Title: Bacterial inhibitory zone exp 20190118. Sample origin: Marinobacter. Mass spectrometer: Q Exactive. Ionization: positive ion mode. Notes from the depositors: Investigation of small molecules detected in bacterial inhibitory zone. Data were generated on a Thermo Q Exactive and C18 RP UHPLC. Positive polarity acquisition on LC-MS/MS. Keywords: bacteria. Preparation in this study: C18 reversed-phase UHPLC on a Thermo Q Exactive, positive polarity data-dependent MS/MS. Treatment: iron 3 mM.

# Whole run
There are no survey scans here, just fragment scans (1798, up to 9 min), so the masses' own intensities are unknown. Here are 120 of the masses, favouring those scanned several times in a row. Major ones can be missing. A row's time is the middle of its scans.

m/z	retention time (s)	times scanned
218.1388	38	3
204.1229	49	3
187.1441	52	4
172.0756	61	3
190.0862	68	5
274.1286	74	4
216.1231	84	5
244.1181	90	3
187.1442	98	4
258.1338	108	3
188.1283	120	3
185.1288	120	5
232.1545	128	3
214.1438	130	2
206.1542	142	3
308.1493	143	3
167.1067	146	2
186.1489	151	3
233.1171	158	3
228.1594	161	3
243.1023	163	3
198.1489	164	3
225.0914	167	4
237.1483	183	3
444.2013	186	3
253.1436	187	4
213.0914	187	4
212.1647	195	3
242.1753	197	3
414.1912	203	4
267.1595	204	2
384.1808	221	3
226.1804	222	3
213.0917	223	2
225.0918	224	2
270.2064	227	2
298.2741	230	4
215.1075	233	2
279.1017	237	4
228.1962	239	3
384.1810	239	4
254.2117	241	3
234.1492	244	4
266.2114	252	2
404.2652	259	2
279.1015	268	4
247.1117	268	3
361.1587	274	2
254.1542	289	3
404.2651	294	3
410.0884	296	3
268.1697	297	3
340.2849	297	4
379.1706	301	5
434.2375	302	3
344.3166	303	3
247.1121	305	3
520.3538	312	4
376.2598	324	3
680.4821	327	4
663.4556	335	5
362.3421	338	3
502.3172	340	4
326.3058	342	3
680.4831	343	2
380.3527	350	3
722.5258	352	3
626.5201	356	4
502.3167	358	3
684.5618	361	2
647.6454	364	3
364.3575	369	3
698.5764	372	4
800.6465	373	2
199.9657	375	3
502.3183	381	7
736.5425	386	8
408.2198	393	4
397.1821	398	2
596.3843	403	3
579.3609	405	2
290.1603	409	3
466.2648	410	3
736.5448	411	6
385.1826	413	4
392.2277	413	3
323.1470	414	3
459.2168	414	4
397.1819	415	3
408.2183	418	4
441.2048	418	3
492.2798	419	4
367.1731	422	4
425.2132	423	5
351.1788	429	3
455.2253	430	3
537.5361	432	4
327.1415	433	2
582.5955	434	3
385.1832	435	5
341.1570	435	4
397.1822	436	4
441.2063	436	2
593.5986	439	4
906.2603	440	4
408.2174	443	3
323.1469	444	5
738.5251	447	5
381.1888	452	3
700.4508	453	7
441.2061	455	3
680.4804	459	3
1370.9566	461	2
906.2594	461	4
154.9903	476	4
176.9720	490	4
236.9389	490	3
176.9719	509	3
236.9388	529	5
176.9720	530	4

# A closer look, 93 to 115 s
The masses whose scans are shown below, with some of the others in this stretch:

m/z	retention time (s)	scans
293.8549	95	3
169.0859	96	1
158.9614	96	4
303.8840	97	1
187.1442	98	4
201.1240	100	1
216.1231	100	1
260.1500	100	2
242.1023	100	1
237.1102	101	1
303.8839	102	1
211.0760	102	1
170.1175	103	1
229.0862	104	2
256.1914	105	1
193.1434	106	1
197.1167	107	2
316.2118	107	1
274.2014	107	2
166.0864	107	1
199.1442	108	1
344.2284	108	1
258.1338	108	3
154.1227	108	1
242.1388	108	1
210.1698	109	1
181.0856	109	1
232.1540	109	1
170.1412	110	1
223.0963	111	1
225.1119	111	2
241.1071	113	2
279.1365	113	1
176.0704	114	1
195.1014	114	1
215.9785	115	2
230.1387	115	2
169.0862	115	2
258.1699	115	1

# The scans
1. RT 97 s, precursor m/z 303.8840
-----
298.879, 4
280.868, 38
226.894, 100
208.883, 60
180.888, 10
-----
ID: Reads as inorganic or metal-containing ion.

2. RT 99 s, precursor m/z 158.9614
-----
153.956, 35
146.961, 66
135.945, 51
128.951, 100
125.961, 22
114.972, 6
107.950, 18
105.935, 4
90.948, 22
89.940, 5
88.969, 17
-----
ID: Reads as salt cluster ion.

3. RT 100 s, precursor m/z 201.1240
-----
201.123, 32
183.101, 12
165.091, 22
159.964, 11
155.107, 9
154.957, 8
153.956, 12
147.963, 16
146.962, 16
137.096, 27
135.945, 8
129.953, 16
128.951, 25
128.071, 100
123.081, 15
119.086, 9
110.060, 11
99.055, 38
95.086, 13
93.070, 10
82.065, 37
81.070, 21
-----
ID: Precursor loses C3H9NO2 to 110.060. By mass alone: 155.107 C9H15O2+, 137.096 C9H13O+, 128.071 C6H10NO2+, 119.086 C9H11+, 99.055 C4H7N2O+, 95.086 C7H11+, 93.070 C7H9+, 82.065 C5H8N+, 81.070 C6H9+. No confident formula. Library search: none.

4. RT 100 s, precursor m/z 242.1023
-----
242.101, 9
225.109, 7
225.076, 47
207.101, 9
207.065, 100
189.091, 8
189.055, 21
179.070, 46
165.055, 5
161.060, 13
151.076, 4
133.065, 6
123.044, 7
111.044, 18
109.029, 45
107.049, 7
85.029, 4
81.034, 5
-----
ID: Composition C11H16NO5+; not identified further.
Peaks: 81.034 C5H5O+ | 85.029 C4H5O2+ | 107.049 C7H7O+ | 109.029 C6H5O2+ | 111.044 C6H7O2+ | 123.044 C7H7O2+ | 133.065 C9H9O+ | 151.076 C9H11O2+ loss of C2H5NO3 | 161.060 C10H9O2+ | 165.055 C9H9O3+ loss of C2H7NO2 | 179.070 C10H11O3+ loss of CH5NO2 | 189.055 C11H9O3+ loss of 2 H2O + NH3 | 207.065 C11H11O4+ loss of H2O + NH3 | 225.076 C11H13O5+ loss of NH3 | 242.101 C11H16NO5+ (precursor)

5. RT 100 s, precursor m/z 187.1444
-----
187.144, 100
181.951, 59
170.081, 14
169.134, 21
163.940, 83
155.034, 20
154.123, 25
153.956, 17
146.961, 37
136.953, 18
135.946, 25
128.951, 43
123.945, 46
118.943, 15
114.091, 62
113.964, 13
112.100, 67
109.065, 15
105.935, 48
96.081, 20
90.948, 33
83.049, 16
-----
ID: C9H19N2O2+; most likely C9H18N2O2 as [M+H]+. No structure assigned. Some main peaks are unassigned, so the spectrum may be mixed.

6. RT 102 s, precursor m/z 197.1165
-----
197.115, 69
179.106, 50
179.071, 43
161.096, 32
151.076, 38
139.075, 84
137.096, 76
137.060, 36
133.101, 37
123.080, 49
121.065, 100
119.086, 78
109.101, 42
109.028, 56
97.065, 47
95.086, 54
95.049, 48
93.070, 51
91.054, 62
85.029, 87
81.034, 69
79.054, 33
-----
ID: Precursor loses H2O to 179.106, C2H6O to 151.076, C2H4O2 to 137.096, CH2O2 + H2O to 133.101. Formula candidates: C11H17O3+, score 0.88. Assuming C11H17O3+: assigned product ions: 179.106 C11H15O2+, 161.096 C11H13O+, 151.076 C9H11O2+, 139.075 C8H11O2+, 137.096 C9H13O+, 137.060 C8H9O2+, 133.101 C10H13+, 121.065 C8H9O+, 119.086 C9H11+, 109.101 C8H13+, 109.028 C6H5O2+, 97.065 C6H9O+, 95.086 C7H11+, 95.049 C6H7O+, 93.070 C7H9+, 91.054 C7H7+, 85.029 C4H5O2+, 81.034 C5H5O+, 79.054 C6H7+. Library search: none. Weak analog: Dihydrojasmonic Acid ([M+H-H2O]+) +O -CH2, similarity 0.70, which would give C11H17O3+.

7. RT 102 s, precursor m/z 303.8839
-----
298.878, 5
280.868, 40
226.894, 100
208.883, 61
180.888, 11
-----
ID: Reads as inorganic or metal-containing ion.

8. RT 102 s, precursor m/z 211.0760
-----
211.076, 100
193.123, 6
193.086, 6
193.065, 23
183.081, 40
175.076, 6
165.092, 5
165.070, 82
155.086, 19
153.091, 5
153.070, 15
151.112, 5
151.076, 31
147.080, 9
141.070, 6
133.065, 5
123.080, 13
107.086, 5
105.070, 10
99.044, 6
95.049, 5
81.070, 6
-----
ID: Composition C14H11O2+; not identified further.
Peaks: 95.049 C6H7O+ | 141.070 C11H9+ loss of C3H2O2 | 153.070 C12H9+ loss of C2H2O2 | 155.086 C12H11+ loss of C2O2 | 165.070 C13H9+ loss of CH2O2 | 183.081 C13H11O+ loss of CO | 193.065 C14H9O+ loss of H2O | 211.076 C14H11O2+ (precursor)

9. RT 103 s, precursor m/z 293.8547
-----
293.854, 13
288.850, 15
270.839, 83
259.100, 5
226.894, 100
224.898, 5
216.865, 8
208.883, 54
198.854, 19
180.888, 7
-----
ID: Reads as inorganic or metal-containing ion.

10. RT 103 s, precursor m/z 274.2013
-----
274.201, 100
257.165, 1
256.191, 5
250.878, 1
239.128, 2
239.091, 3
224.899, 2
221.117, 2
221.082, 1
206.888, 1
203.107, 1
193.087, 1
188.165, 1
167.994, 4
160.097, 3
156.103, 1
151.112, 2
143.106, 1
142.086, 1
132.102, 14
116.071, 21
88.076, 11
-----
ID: Tentative composition C14H28NO4+.
Peaks: 88.076 C4H10NO+ | 116.071 C5H10NO2+ | 132.102 C6H14NO2+ | 142.086 C7H12NO2+ | 143.106 C8H15O2+ | 156.103 C8H14NO2+ | 160.097 C7H14NO3+ | 188.165 C10H22NO2+ loss of C4H6O2 | 256.191 C14H26NO3+ loss of H2O | 274.201 C14H28NO4+ (precursor)

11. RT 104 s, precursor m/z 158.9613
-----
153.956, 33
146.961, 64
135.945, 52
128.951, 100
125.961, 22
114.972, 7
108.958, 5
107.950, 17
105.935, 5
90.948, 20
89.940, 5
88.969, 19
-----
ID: Reads as salt cluster ion.

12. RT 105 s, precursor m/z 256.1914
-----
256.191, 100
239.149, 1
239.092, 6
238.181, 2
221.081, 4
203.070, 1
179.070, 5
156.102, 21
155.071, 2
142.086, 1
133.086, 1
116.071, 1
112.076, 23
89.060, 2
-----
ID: Composition C14H26NO3+; not identified further.
Peaks: 112.076 C6H10NO+ | 116.071 C5H10NO2+ | 142.086 C7H12NO2+ | 155.071 C8H11O3+ | 156.102 C8H14NO2+ | 238.181 C14H24NO2+ loss of H2O | 256.191 C14H26NO3+ (precursor)

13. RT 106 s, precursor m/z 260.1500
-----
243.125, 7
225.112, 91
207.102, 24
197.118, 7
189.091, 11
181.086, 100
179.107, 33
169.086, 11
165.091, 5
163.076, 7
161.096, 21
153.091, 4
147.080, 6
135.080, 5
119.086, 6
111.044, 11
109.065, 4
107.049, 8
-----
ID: C12H22NO5+; most likely C12H18O5 as [M+NH4]+. No structure assigned.
Peaks: 107.049 C7H7O+ | 109.065 C7H9O+ | 111.044 C6H7O2+ | 119.086 C9H11+ | 135.080 C9H11O+ | 147.080 C10H11O+ | 153.091 C9H13O2+ | 161.096 C11H13O+ | 163.076 C10H11O2+ | 165.091 C10H13O2+ | 169.086 C9H13O3+ loss of C3H9NO2 | 179.107 C11H15O2+ | 181.086 C10H13O3+ | 189.091 C12H13O2+ | 197.118 C11H17O3+ loss of CH5NO2 | 207.102 C12H15O3+ loss of 2 H2O + NH3 | 225.112 C12H17O4+ loss of H2O + NH3

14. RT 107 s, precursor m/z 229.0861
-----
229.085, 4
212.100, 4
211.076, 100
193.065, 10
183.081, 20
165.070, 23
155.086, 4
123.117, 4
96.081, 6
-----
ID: C14H13O3+; most likely C14H12O3 as [M+H]+. No structure assigned.
Peaks: 155.086 C12H11+ loss of C2H2O3 | 165.070 C13H9+ loss of CH2O2 + H2O | 183.081 C13H11O+ loss of CH2O2 | 193.065 C14H9O+ loss of 2 H2O | 211.076 C14H11O2+ loss of H2O | 229.085 C14H13O3+ (precursor)

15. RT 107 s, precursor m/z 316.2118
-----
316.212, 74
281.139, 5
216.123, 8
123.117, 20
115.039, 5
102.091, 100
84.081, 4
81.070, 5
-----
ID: C16H30NO5+; most likely C16H29NO5 as [M+H]+. No structure assigned. Class: Fatty Acyls.
Peaks: 81.070 C6H9+ | 84.081 C5H10N+ | 102.091 C5H12NO+ | 115.039 C5H7O3+ | 123.117 C9H15+ | 216.123 C10H18NO4+ | 316.212 C16H30NO5+ (precursor)
Chance of each structure for C16H29NO5 [M+H]+: COC(=O)CCC(=O)OCCN1C(C)(C)CC(O)CC1(C)C, p=11% | CC1(C)CC(OC(=O)CCCC(=O)O)CC(C)(C)N1CCO (in silico), p=3% | COC(=O)CCC(=O)OC1CC(C)(C)N(CCO)C(C)(C)C1 (in silico), p=3% | none of these, p=83%

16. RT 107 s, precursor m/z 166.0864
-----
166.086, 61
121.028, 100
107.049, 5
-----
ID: Composition C9H12NO2+; not identified further.
Peaks: 107.049 C7H7O+ loss of C2H5NO | 121.028 C7H5O2+ loss of C2H7N | 166.086 C9H12NO2+ (precursor)

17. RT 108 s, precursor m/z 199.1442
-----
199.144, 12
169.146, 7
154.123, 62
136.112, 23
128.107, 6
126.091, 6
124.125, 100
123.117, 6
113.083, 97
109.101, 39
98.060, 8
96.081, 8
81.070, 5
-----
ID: Composition C10H19N2O2+; not identified further.
Peaks: 81.070 C6H9+ | 96.081 C6H10N+ | 98.060 C5H8NO+ | 109.101 C8H13+ loss of C2H6N2O2 | 123.117 C9H15+ loss of CH4N2O2 | 126.091 C7H12NO+ loss of C3H7NO | 128.107 C7H14NO+ loss of C3H5NO | 136.112 C9H14N+ loss of CH5NO2 | 154.123 C9H16NO+ loss of CH3NO | 199.144 C10H19N2O2+ (precursor)

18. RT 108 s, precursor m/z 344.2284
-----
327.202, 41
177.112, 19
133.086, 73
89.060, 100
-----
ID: Best structure, with high confidence: heptaethylene glycol, OCCOCCOCCOCCOCCOCCOCCO (C14H30O8, [M+NH4]+). Class: Organooxygen compounds.
Peaks: 89.060 C4H9O2+ from *CCOCCO | 133.086 C6H13O3+ from *CCOCCOCCO | 177.112 C8H17O4+ from *CCOCCOCCOCCO | 327.202 C14H31O8+ loss of NH3
Chance of each structure for C14H30O8 [M+NH4]+: heptaethylene glycol, OCCOCCOCCOCCOCCOCCOCCO, p=96% | none of these, p=4%

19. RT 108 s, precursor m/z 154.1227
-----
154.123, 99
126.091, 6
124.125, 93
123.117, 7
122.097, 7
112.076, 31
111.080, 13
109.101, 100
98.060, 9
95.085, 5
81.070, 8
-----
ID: Tentative composition C9H16NO+.
Peaks: 81.070 C6H9+ loss of C3H7NO | 95.085 C7H11+ loss of C2H5NO | 98.060 C5H8NO+ loss of C4H8 | 109.101 C8H13+ loss of CH3NO | 111.080 C7H11O+ loss of C2H5N | 112.076 C6H10NO+ loss of C3H6 | 122.097 C8H12N+ loss of CH4O | 126.091 C7H12NO+ loss of C2H4 | 154.123 C9H16NO+ (precursor)

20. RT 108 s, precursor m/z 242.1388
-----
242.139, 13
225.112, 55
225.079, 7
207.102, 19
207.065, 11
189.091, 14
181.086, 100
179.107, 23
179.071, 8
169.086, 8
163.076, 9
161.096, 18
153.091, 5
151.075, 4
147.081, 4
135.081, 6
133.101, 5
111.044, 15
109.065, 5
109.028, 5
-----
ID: Composition C12H20NO4+; not identified further.
Peaks: 109.028 C6H5O2+ | 109.065 C7H9O+ | 111.044 C6H7O2+ | 133.101 C10H13+ | 135.081 C9H11O+ | 147.081 C10H11O+ | 151.075 C9H11O2+ loss of C3H9NO2 | 153.091 C9H13O2+ loss of C3H7NO2 | 161.096 C11H13O+ | 163.076 C10H11O2+ | 169.086 C9H13O3+ loss of C3H7NO | 179.071 C10H11O3+ | 179.107 C11H15O2+ loss of CH5NO2 | 181.086 C10H13O3+ loss of C2H7NO | 189.091 C12H13O2+ loss of 2 H2O + NH3 | 207.102 C12H15O3+ loss of H2O + NH3 | 225.112 C12H17O4+ loss of NH3 | 242.139 C12H20NO4+ (precursor)

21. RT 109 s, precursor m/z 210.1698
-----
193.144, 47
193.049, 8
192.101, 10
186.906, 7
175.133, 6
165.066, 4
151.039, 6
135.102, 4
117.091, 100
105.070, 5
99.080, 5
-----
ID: Tentative composition C9H24NO4+. The call may need more than this one scan.
Peaks: 99.080 C6H11O+ | 105.070 C8H9+ | 117.091 C6H13O2+ | 135.102 C6H15O3+ loss of C3H9NO | 175.133 C9H19O3+ loss of H2O + NH3 | 193.144 C9H21O4+ loss of NH3
Chance of each structure for C9H20O4 [M+NH4]+: 1-[2-(2-hydroxypropoxy)propoxy]propan-2-ol, CC(O)COCC(C)OCC(C)O, p=8% | 3-[3-(3-hydroxypropoxy)propoxy]propan-1-ol, OCCCOCCCOCCCO, p=5% | none of these, p=87%

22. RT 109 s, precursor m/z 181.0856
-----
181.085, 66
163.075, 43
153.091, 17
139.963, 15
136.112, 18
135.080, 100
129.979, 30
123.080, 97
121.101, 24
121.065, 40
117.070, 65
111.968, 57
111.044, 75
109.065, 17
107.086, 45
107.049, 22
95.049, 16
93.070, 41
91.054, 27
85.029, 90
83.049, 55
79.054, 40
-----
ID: Composition C10H13O3+; not identified further.
Peaks: 79.054 C6H7+ | 83.049 C5H7O+ loss of C5H6O2 | 85.029 C4H5O2+ loss of C6H8O | 91.054 C7H7+ loss of C3H6O3 | 93.070 C7H9+ loss of C3H4O3 | 95.049 C6H7O+ loss of C4H6O2 | 107.049 C7H7O+ loss of C3H6O2 | 107.086 C8H11+ loss of C2H2O3 | 109.065 C7H9O+ loss of C3H4O2 | 111.044 C6H7O2+ loss of C4H6O | 117.070 C9H9+ loss of CH2O2 + H2O | 121.065 C8H9O+ loss of C2H4O2 | 135.080 C9H11O+ loss of CH2O2 | 153.091 C9H13O2+ loss of CO | 163.075 C10H11O2+ loss of H2O | 181.085 C10H13O3+ (precursor)

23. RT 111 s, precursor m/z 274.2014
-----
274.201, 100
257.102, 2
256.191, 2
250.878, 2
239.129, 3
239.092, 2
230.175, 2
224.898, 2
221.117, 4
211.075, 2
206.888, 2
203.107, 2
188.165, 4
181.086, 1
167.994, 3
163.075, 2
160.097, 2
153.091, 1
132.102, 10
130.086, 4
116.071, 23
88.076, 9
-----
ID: Composition C14H28NO4+; not identified further.
Peaks: 88.076 C4H10NO+ | 116.071 C5H10NO2+ | 130.086 C6H12NO2+ | 132.102 C6H14NO2+ | 160.097 C7H14NO3+ | 188.165 C10H22NO2+ loss of C4H6O2 | 230.175 C12H24NO3+ loss of C2H4O | 256.191 C14H26NO3+ loss of H2O | 274.201 C14H28NO4+ (precursor)

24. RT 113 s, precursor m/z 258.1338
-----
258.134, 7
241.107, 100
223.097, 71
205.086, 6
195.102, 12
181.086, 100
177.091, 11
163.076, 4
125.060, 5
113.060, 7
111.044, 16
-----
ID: Composition C12H20NO5+; not identified further.
Peaks: 111.044 C6H7O2+ | 113.060 C6H9O2+ | 125.060 C7H9O2+ | 163.076 C10H11O2+ | 177.091 C11H13O2+ | 181.086 C10H13O3+ loss of C2H7NO2 | 195.102 C11H15O3+ loss of CH5NO2 | 205.086 C12H13O3+ loss of 2 H2O + NH3 | 223.097 C12H15O4+ loss of H2O + NH3 | 241.107 C12H17O5+ loss of NH3 | 258.134 C12H20NO5+ (precursor)

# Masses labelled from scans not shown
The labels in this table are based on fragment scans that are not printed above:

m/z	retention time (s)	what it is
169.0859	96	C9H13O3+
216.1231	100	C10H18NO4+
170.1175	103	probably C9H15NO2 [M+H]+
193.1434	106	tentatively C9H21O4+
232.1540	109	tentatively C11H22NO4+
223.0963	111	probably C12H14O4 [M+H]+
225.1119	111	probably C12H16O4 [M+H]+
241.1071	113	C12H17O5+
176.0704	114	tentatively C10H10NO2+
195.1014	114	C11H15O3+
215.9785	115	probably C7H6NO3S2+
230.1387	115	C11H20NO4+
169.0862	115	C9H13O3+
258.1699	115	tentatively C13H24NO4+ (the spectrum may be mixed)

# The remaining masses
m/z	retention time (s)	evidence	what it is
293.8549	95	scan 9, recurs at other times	probably an inorganic or metal-containing ion (perhaps background, or a peak's tail)
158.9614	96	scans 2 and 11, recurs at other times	probably a salt cluster ion (perhaps background, or a peak's tail)
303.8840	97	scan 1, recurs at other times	probably an inorganic or metal-containing ion (perhaps background, or a peak's tail)
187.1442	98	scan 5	probably C9H18N2O2 [M+H]+ (the spectrum may be mixed)
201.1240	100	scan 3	no label
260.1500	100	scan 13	probably C12H18O5 [M+NH4]+
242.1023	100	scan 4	C11H16NO5+
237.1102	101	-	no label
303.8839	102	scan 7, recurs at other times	probably an inorganic or metal-containing ion (perhaps background, or a peak's tail)
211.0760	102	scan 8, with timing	probably [M+H-H2O]+ of the molecule that gives 229.0862 (C14H12O3)
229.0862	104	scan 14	probably C14H12O3 [M+H]+
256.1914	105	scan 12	C14H26NO3+
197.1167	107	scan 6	no label
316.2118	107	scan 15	probably C16H29NO5 [M+H]+
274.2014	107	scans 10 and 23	tentatively C14H28NO4+
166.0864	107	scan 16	C9H12NO2+
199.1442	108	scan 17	C10H19N2O2+
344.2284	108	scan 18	heptaethylene glycol, C14H30O8 [M+NH4]+, usually a lab contaminant
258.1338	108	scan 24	C12H20NO5+
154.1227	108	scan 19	tentatively C9H16NO+
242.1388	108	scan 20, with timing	probably [M+NH4]+ of the molecule that gives 225.1119 (C12H16O4)
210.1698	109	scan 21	tentatively C9H24NO4+
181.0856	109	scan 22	C10H13O3+
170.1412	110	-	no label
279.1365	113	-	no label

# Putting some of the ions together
- At 104 s, 2 masses probably come from one molecule, C14H12O3: 229.0862 [M+H]+ and 211.0760 [M+H-H2O]+.
- At 111 s, 2 masses probably come from one molecule, C12H16O4: 225.1119 [M+H]+ and 242.1388 [M+NH4]+.